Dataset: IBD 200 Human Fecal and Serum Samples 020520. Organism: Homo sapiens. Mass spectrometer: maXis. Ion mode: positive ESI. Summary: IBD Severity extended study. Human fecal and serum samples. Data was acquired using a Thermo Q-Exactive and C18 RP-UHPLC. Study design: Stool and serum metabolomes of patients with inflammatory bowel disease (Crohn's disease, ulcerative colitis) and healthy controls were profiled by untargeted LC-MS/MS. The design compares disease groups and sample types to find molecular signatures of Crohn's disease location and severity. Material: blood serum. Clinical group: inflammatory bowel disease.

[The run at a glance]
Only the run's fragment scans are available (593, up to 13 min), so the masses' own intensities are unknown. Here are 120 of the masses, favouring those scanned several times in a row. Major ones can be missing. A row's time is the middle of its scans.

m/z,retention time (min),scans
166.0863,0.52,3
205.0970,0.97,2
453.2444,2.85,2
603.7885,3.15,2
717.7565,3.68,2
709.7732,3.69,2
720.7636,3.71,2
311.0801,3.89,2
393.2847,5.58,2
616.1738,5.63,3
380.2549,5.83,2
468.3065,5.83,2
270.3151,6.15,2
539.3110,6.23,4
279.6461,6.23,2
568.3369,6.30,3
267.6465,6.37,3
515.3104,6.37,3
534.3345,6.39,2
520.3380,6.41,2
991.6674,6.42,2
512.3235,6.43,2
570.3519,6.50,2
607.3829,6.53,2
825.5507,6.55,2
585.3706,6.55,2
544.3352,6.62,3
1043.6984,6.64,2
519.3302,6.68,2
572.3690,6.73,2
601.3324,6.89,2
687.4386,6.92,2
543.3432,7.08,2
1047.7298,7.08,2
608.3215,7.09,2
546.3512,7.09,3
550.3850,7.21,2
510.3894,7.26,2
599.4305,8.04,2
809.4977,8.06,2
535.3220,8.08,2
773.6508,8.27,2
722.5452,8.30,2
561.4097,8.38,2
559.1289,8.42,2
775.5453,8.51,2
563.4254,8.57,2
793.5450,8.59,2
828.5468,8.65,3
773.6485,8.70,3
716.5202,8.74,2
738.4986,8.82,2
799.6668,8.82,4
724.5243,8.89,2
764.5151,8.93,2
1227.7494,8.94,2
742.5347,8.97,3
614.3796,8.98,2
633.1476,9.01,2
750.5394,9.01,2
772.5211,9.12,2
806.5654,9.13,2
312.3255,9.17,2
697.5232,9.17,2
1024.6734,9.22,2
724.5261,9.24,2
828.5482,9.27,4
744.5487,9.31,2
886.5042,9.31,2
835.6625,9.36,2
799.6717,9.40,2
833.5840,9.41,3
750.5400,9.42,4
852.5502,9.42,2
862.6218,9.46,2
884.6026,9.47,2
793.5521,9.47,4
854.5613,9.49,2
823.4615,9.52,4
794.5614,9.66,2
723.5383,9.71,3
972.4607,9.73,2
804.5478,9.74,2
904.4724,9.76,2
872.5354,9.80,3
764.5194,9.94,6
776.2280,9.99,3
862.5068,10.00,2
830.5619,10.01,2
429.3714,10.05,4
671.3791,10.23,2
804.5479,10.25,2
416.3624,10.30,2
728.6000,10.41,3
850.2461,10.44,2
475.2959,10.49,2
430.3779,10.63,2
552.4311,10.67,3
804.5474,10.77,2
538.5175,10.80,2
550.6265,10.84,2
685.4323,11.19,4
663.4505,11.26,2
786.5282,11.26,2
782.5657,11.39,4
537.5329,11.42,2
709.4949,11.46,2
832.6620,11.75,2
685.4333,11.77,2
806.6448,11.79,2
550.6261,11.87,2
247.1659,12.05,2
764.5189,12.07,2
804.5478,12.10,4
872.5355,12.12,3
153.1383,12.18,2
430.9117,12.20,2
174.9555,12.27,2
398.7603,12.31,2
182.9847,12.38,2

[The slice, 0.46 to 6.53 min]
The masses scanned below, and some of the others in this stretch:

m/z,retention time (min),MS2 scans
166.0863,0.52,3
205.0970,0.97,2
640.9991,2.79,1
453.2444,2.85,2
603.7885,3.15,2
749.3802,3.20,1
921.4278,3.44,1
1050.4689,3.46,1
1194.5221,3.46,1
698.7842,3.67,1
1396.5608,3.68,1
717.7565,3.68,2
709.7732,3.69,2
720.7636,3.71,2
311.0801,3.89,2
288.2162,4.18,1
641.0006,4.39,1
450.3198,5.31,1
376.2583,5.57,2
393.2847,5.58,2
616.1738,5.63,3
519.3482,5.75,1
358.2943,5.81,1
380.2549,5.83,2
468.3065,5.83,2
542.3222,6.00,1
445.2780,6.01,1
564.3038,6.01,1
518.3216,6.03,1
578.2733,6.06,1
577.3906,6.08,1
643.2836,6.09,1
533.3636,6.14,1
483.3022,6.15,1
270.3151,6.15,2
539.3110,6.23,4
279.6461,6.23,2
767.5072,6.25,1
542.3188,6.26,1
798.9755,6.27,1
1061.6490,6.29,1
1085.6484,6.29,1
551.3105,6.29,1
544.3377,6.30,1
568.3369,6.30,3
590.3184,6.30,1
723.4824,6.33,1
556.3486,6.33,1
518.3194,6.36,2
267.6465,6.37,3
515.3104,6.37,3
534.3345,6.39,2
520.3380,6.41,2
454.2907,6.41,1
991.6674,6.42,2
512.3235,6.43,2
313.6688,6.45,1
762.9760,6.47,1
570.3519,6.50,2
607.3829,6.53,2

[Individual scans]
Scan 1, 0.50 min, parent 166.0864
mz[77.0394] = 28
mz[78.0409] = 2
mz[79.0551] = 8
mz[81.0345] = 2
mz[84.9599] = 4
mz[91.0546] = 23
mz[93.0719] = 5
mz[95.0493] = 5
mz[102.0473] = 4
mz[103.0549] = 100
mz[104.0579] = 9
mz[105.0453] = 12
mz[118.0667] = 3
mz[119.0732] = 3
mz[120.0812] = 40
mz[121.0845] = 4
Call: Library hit: Phenylalanine; C9H11NO2; [M+H]+; OC(=O)C(N)Cc1ccccc1.
Peaks:
  120.0812: C8H10N+ phenylalanine immonium
  103.0549: C8H7+ (loss of CH5NO2)
  91.0546: C7H7+ benzyl/tropylium
  79.0551: C6H7+ from *c1ccccc1
  77.0394: C6H5+ phenyl

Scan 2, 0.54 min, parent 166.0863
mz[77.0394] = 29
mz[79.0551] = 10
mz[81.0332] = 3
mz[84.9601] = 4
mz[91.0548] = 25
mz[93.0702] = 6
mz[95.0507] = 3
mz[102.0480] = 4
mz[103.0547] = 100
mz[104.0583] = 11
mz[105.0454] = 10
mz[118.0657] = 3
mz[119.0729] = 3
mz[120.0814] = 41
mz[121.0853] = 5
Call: [M+H]+, C9H11NO2, NC(Cc1ccccc1)C(=O)O, Phenylalanine [level 2] A positional isomer or stereoisomer could give the same spectrum.
Peaks:
  120.0814: C8H10N+ phenylalanine immonium
  118.0657: C8H8N+ (loss of CH4O2)
  103.0547: C8H7+ (loss of CH5NO2)
  93.0702: C7H9+ from *Cc1ccccc1
  91.0548: C7H7+ benzyl/tropylium
  79.0551: C6H7+ from *c1ccccc1
  77.0394: C6H5+ phenyl

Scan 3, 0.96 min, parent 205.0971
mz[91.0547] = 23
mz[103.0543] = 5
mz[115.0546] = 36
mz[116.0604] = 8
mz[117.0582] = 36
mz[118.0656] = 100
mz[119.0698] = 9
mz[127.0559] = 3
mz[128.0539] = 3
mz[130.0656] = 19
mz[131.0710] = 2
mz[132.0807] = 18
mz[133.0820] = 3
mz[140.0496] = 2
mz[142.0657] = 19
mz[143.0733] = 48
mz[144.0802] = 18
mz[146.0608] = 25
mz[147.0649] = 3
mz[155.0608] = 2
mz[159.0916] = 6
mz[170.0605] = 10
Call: C11H13N2O2+; most likely C11H12N2O2 as [M+H]+. No structure assigned. (p = 0.86).
Peaks:
  170.0605: C11H8NO+ (loss of H2O + NH3)
  159.0916: C10H11N2+ (loss of CH2O2)
  146.0608: C9H8NO+ (loss of C2H5NO)
  143.0733: C10H9N+•
  142.0657: C10H8N+ (loss of CH5NO2)
  132.0807: C9H10N+ (loss of C2H3NO2)
  130.0656: C9H8N+ (loss of C2H5NO2)
  118.0656: C8H8N+ (loss of C3H5NO2)
  117.0582: C8H7N+•
  115.0546: C9H7+ (loss of C2H6N2O2)
  103.0543: C8H7+
  91.0547: C7H7+
Possible structures for C11H12N2O2 [M+H]+ (probability):
  Tryptophan, NC(Cc1c[nH]c2ccccc12)C(=O)O: 0.16
  not listed: 0.84

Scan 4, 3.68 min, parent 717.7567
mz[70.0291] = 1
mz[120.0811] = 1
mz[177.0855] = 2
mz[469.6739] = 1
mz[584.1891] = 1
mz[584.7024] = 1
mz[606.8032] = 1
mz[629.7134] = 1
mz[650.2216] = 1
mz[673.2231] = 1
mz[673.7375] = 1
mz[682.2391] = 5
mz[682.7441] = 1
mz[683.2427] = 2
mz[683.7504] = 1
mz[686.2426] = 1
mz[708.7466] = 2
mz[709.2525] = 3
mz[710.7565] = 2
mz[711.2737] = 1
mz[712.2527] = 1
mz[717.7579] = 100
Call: Small ions: 120.0811 C8H10N+, 70.0291 C3H4NO+.

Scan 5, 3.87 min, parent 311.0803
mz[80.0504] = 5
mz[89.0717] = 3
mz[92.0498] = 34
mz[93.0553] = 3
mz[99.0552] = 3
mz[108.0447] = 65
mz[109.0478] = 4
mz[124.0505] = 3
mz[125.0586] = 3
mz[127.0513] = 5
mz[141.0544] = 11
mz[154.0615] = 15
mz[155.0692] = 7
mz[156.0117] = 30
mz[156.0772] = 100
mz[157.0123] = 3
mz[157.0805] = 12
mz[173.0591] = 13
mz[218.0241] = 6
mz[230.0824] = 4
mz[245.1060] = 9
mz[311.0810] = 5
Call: [M+H]+, C12H14N4O4S, COc1cc(NS(=O)(=O)c2ccc(N)cc2)nc(OC)n1, Sulfadimethoxine [level 2] Could also be Sulfadoxine (COc1ncnc(NS(=O)(=O)c2ccc(N)cc2)c1OC).
Peaks:
  311.0810: C12H15N4O4S+ (precursor)
  218.0241: C6H8N3O4S+ (loss of C6H7N)
  173.0591: C9H7N3O+•
  156.0772: C6H10N3O2+
  156.0117: C6H6NO2S+
  154.0615: C6H8N3O2+
  141.0544: C7H9O3+
  127.0513: C5H7N2O2+
  124.0505: C5H6N3O+
  108.0447: C6H6NO+
  99.0552: C4H7N2O+
  92.0498: C6H6N+

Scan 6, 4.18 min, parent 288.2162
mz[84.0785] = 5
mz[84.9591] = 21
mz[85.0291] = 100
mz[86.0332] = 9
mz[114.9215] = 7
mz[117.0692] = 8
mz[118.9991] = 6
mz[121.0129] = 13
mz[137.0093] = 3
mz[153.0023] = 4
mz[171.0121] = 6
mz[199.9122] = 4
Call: The ion is C15H30NO4+. (p = 0.99).
Peaks:
  85.0291: C4H5O2+

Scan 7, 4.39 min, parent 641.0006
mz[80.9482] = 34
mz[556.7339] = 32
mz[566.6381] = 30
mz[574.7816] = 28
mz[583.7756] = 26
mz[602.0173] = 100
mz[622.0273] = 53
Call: Likely inorganic or metal-containing ion. (p = 0.65)

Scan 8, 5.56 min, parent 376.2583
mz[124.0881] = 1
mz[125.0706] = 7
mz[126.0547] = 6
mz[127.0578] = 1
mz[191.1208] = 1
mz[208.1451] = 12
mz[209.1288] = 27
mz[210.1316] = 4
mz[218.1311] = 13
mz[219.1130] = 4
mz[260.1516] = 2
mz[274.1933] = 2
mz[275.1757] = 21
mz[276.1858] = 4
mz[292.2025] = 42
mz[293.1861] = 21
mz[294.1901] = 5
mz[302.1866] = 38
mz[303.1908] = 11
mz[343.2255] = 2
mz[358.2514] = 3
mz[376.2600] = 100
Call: The ion is C21H34N3O3+. (p = 0.94).
Peaks:
  376.2600: C21H34N3O3+ (precursor)
  358.2514: C21H32N3O2+ (loss of H2O)
  302.1866: C17H24N3O2+ (loss of C4H10O)
  293.1861: C16H25N2O3+ (loss of C5H9N)
  292.2025: C16H26N3O2+ (loss of C5H8O)
  275.1757: C16H23N2O2+
  274.1933: C16H24N3O+
  219.1130: C12H15N2O2+
  218.1311: C14H18O2+•
  209.1288: C11H17N2O2+
  208.1451: C11H18N3O+
  126.0547: C6H8NO2+
  125.0706: C6H9N2O+

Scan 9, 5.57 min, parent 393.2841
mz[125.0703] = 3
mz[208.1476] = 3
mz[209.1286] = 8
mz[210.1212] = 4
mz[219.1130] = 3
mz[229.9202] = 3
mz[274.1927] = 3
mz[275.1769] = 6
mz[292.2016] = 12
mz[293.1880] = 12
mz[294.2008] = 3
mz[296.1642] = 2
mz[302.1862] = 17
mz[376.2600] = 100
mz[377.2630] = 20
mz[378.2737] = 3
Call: [M+NH4]+ of C21H33N3O3; best candidate, uncertain: CC(C)(C)C(=O)Nc1cc(NC(=O)C(C)(C)C)cc(NC(=O)C(C)(C)C)c1. (p = 0.66).
Peaks:
  376.2600: C21H34N3O3+ (loss of NH3)
  293.1880: C16H25N2O3+
  292.2016: C16H26N3O2+
  275.1769: C16H23N2O2+
  209.1286: C11H17N2O2+
Possible structures for C21H33N3O3 [M+NH4]+ (probability):
  CC(C)(C)C(=O)Nc1cc(NC(=O)C(C)(C)C)cc(NC(=O)C(C)(C)C)c1: 0.66
  N-[3,5-bis(2-methylbutanoylamino)phenyl]-2-methylbutanamide, CCC(C)C(=O)Nc1cc(NC(=O)C(C)CC)cc(NC(=O)C(C)CC)c1: 0.05
  not listed: 0.29

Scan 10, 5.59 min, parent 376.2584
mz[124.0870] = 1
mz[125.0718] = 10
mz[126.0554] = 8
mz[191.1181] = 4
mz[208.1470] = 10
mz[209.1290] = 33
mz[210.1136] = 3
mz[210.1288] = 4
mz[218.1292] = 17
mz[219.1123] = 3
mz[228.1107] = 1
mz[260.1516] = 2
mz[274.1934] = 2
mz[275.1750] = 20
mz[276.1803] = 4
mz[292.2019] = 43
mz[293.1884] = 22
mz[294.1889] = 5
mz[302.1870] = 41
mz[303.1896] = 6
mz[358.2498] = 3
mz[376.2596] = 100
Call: Elutes with scan 9, and the two masses fit one molecule, C21H33N3O3, as [M+NH4]+ there and [M+H]+ here. So this ion is probably C21H34N3O3+.
Peaks:
  376.2596: C21H34N3O3+ (precursor)
  358.2498: C21H32N3O2+ (loss of H2O)
  302.1870: C17H24N3O2+ (loss of C4H10O)
  293.1884: C16H25N2O3+ (loss of C5H9N)
  292.2019: C16H26N3O2+ (loss of C5H8O)
  275.1750: C16H23N2O2+
  274.1934: C16H24N3O+
  218.1292: C12H16N3O+
  210.1136: C11H16NO3+
  209.1290: C11H17N2O2+
  208.1470: C13H20O2+•
  191.1181: C11H15N2O+
  126.0554: C6H8NO2+
  125.0718: C6H9N2O+

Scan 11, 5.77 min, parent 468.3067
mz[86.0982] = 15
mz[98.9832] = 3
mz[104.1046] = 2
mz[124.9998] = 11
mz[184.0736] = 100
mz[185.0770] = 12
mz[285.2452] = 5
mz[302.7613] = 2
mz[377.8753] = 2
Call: The ion is C22H47NO7P+. (p = 1.00). Class: Glycerophospholipids.
Peaks:
  285.2452: C17H33O3+
  124.9998: C2H6O4P+

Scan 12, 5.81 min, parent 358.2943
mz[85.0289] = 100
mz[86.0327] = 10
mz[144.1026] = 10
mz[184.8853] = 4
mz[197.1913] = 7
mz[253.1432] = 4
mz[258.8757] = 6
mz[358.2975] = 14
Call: The ion is C20H40NO4+. (p = 1.00). Class: Fatty Acyls.
Peaks:
  358.2975: C20H40NO4+ (precursor)
  197.1913: C13H25O+
  144.1026: C7H14NO2+
  85.0289: C4H5O2+

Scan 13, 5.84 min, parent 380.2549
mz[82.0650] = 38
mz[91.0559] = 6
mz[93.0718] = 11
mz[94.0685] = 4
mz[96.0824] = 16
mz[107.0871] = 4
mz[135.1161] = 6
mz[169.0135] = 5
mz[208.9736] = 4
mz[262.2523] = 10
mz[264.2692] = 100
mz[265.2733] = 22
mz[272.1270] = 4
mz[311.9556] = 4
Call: SPBP 18:1;O2, C18H38NO5P, [M+H]+ (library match).
Peaks:
  82.0650: C5H8N+

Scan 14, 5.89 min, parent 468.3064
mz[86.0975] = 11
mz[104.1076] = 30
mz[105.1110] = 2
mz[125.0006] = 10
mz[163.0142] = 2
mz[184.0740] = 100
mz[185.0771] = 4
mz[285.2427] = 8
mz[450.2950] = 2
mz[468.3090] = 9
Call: Level 3: LPC 14:0 | C22H46NO7P | [M+H]+. Branching and the place of the chain on the backbone are not determined.
Peaks:
  468.3090: C22H47NO7P+ (precursor)
  285.2427: C17H33O3+
  125.0006: C2H6O4P+
  104.1076: C5H14NO+
  86.0975: C5H12N+

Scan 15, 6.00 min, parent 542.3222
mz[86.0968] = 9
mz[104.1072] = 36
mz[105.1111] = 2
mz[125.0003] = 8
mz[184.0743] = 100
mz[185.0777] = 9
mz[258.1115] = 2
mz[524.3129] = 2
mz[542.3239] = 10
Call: Fragments are those of a lysophosphatidylcholine. Mass fits LPC 20:5, C28H48NO7P, as [M+H]+.
Peaks:
  542.3239: C28H49NO7P+ (precursor)
  125.0003: C2H6O4P+
  104.1072: C5H14NO+
  86.0968: C5H12N+

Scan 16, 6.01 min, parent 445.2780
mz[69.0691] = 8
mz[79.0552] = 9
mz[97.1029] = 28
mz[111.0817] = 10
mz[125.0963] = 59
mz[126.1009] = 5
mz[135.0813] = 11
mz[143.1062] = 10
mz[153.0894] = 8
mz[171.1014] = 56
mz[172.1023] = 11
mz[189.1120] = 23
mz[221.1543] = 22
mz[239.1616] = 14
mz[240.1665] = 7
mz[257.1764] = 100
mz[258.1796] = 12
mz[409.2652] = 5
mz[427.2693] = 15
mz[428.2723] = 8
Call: C23H41O8+; most likely C23H40O8 as [M+H]+. No structure assigned. (p = 0.99).
Peaks:
  427.2693: C23H39O7+ (loss of H2O)
  257.1764: C14H25O4+
  221.1543: C14H21O2+
  189.1120: C9H17O4+
  171.1014: C9H15O3+
  143.1062: C8H15O2+
  135.0813: C9H11O+
  125.0963: C8H13O+
  111.0817: C7H11O+
  79.0552: C6H7+
Possible structures for C23H40O8 [M+H]+ (probability):
  CC(C)(COC(=O)CCCCCCCC(=O)O)COC(=O)CCCCCCCC(=O)O (in silico): 0.14
  O=C(O)CCCCCCCC(=O)OCCCCCOC(=O)CCCCCCCC(=O)O (in silico): 0.04
  not listed: 0.82

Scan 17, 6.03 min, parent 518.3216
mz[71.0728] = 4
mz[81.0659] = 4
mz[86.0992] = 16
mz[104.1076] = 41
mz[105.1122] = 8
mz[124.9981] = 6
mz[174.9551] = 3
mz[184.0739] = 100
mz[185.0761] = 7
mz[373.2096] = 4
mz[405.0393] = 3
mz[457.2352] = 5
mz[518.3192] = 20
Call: lysophosphatidylcholine; LPC 18:3; C26H48NO7P; [M+H]+.
Peaks:
  104.1076: C5H14NO+

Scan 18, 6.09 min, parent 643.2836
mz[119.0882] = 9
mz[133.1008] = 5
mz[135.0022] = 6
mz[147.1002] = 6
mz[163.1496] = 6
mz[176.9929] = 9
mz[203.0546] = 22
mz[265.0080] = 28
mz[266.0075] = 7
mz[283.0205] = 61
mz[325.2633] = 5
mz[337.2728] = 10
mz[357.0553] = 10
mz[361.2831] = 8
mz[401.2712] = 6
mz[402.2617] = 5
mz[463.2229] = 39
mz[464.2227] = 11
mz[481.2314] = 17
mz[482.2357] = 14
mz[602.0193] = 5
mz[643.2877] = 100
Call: Tentatively the lipid LPI 20:4 (C29H49O12P, [M+Na]+). (p = 0.56).
Peaks:
  643.2877: C29H49NaO12P+ (precursor)
  463.2229: C23H37NaO6P+
  401.2712: C25H37O4+
  357.0553: C9H19NaO11P+
  337.2728: C19H38NaO3+
  283.0205: C6H13NaO9P+
  266.0075: C11H6O8+•
  265.0080: C6H11NaO8P+
  203.0546: C6H12NaO6+
  176.9929: C3H7NaO5P+
  163.1496: C12H19+
  133.1008: C10H13+

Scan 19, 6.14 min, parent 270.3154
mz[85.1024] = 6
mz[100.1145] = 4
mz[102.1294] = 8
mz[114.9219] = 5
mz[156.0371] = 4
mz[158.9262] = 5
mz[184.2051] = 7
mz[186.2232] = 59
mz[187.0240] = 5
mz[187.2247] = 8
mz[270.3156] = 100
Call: The ion is C18H40N+. A better scan would help confirm this. (p = 0.97).
Peaks:
  270.3156: C18H40N+ (precursor)
  186.2232: C12H28N+ (loss of C6H12)
  85.1024: C6H13+

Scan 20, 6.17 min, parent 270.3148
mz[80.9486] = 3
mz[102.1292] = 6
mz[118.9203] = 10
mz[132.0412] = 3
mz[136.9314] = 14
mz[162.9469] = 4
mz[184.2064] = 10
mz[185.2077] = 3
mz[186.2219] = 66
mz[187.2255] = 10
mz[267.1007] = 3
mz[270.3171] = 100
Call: The ion is C18H40N+. (p = 0.98). Class: Organonitrogen compounds.
Peaks:
  270.3171: C18H40N+ (precursor)
  186.2219: C12H28N+ (loss of C6H12)
  184.2064: C12H26N+ (loss of C6H14)

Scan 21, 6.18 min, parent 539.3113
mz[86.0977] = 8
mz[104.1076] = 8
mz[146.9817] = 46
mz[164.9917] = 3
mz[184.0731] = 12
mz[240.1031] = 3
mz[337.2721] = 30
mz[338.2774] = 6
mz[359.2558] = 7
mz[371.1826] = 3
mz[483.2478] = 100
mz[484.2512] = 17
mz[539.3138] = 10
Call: Small ions: 104.1076 C5H14NO+, 86.0977 C5H12N+.

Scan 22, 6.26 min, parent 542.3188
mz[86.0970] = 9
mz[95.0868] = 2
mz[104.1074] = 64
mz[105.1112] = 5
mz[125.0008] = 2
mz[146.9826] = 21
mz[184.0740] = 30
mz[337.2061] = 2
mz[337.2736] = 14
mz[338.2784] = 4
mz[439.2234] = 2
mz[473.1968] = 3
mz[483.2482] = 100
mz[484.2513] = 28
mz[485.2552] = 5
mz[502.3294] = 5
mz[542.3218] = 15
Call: C26H50NNaO7P+; most likely C26H50NO7P as [M+Na]+. No structure assigned. (p = 0.99). Class: Glycerophospholipids.
Peaks:
  542.3218: C26H50NNaO7P+ (precursor)
  483.2482: C23H41NaO7P+ (loss of C3H9N)
  146.9826: C2H5NaO4P+
  104.1074: C5H14NO+
  86.0970: C5H12N+

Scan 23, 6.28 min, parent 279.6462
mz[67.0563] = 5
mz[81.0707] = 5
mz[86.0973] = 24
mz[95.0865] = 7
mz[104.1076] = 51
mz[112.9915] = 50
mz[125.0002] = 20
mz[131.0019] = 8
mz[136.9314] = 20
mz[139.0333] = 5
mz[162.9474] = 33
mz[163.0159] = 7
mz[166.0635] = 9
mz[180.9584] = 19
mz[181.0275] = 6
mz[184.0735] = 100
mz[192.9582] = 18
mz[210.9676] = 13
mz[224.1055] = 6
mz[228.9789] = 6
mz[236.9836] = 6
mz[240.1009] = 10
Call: No annotation.

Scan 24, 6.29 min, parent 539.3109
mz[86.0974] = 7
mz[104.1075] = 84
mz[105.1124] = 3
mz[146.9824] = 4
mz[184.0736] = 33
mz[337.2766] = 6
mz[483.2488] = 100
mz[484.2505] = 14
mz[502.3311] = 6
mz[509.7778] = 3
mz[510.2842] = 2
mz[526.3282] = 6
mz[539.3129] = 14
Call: Small ions: 104.1075 C5H14NO+, 86.0974 C5H12N+. Possible markers: 104.1075 (choline). Tentative formulas, best first: C31H43N2O6+ 0.08.

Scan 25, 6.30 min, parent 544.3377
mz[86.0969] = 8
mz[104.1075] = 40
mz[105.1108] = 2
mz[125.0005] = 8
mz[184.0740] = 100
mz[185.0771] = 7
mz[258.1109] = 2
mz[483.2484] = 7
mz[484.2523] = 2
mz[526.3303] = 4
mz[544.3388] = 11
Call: lysophosphatidylcholine; LPC 20:4; C28H50NO7P; [M+H]+. The chain is known only by its carbons and double bonds.
Peaks:
  544.3388: C28H51NO7P+ (precursor)
  125.0005: C2H6O4P+
  104.1075: C5H14NO+
  86.0969: C5H12N+

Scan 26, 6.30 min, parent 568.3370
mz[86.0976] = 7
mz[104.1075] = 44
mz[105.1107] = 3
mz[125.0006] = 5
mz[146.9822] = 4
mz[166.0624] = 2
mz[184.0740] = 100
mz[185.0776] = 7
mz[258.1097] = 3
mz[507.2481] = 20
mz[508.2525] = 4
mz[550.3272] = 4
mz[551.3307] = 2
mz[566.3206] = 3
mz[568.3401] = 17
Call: Probably LPC 22:6, C30H50NO7P, as [M+H]+. (p = 0.82).
Peaks:
  568.3401: C30H51NO7P+ (precursor)
  125.0006: C2H6O4P+
  104.1075: C5H14NO+
  86.0976: C5H12N+

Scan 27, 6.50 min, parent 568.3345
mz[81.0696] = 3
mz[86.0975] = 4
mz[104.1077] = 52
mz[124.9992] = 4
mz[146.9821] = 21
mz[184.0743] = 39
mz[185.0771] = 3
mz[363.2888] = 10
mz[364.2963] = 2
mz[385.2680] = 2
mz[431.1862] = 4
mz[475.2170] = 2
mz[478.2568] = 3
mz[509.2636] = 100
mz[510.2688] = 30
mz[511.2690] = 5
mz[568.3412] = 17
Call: C28H52NNaO7P+; most likely C28H52NO7P as [M+Na]+. No structure assigned. (p = 0.77).
Peaks:
  568.3412: C28H52NNaO7P+ (precursor)
  509.2636: C25H43NaO7P+ (loss of C3H9N)
  146.9821: C2H5NaO4P+
  104.1077: C5H14NO+
  86.0975: C5H12N+

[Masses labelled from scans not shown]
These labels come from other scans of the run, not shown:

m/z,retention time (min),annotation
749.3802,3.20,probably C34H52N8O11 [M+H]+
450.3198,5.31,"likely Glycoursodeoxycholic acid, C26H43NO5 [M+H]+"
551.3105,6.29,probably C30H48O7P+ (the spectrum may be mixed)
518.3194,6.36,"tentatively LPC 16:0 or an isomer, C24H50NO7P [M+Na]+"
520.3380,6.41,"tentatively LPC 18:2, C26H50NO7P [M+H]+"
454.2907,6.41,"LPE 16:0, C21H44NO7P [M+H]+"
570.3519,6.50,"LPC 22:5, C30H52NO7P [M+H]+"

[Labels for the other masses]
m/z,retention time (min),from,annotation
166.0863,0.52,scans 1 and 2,"putatively Phenylalanine, C9H11NO2 [M+H]+"
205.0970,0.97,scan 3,probably C11H12N2O2 [M+H]+
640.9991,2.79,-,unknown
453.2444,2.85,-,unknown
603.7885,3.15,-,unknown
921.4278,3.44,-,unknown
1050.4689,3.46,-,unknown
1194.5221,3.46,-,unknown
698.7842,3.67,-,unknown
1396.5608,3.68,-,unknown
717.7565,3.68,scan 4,unknown
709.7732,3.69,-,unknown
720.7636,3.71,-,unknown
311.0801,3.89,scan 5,"putatively Sulfadimethoxine or an isomer, C12H14N4O4S [M+H]+, often an added standard"
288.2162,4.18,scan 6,C15H30NO4+
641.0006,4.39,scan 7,probably an inorganic or metal-containing ion
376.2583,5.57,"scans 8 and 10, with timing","probably [M+H]+ of the molecule that gives 393.2847 (C21H33N3O3), usually a lab contaminant"
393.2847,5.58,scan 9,"tentatively CC(C)(C)C(=O)Nc1cc(NC(=O)C(C)(C)C)cc(NC(=O)C(C)(C)C)c1, C21H33N3O3 [M+NH4]+, usually a lab contaminant"
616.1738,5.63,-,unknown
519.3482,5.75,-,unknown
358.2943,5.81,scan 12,C20H40NO4+
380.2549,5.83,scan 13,"putatively SPBP 18:1;O2, C18H38NO5P [M+H]+"
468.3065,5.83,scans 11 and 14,"LPC 14:0, C22H46NO7P [M+H]+"
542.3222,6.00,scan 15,"LPC 20:5, C28H48NO7P [M+H]+"
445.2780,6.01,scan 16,probably C23H40O8 [M+H]+
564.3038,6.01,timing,probably [M+Na]+ of the molecule that gives 542.3222 (LPC 20:5)
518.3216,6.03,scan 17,"LPC 18:3, C26H48NO7P [M+H]+"
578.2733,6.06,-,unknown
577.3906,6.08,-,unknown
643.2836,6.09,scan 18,"tentatively LPI 20:4, C29H49O12P [M+Na]+"
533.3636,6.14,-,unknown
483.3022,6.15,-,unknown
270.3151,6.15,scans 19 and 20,probably C18H40N+
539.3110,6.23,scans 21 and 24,unknown
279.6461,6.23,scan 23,unknown
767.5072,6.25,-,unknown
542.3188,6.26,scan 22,probably C26H50NO7P [M+Na]+
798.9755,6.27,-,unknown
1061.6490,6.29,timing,probably [2M+Na]+ of the molecule that gives 542.3188 (C26H50NO7P)
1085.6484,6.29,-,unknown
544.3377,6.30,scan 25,"LPC 20:4, C28H50NO7P [M+H]+"
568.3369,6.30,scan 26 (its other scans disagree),"likely LPC 22:6, C30H50NO7P [M+H]+"
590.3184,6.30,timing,probably [M+Na]+ of the molecule that gives 568.3369 (likely LPC 22:6)
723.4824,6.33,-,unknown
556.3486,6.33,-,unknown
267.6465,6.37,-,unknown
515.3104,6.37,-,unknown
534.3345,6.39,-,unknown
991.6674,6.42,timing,probably [2M+H]+ of the molecule that gives 518.3194 (tentatively LPC 16:0 or an isomer)
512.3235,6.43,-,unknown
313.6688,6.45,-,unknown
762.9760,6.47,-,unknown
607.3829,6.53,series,"likely an ethoxylated polymer, in a series with steps of C2H4O"

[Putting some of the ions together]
- At 5.58 min, 2 masses probably come from one molecule, tentatively CC(C)(C)C(=O)Nc1cc(NC(=O)C(C)(C)C)cc(NC(=O)C(C)(C)C)c1 (C21H33N3O3), usually a lab contaminant: 393.2847 [M+NH4]+ and 376.2583 [M+H]+.
- At 6.00 min, 2 masses probably come from one molecule, LPC 20:5 (C28H48NO7P): 542.3222 [M+H]+ and 564.3038 [M+Na]+.
- At 6.26 min, 2 masses probably come from one molecule, C26H50NO7P: 542.3188 [M+Na]+ and 1061.6490 [2M+Na]+.
- At 6.30 min, 2 masses probably come from one molecule, likely LPC 22:6 (C30H50NO7P): 568.3369 [M+H]+ and 590.3184 [M+Na]+.
- At 6.36 min, 2 masses probably come from one molecule, tentatively LPC 16:0 or an isomer (C24H50NO7P): 518.3194 [M+Na]+ and 991.6674 [2M+H]+.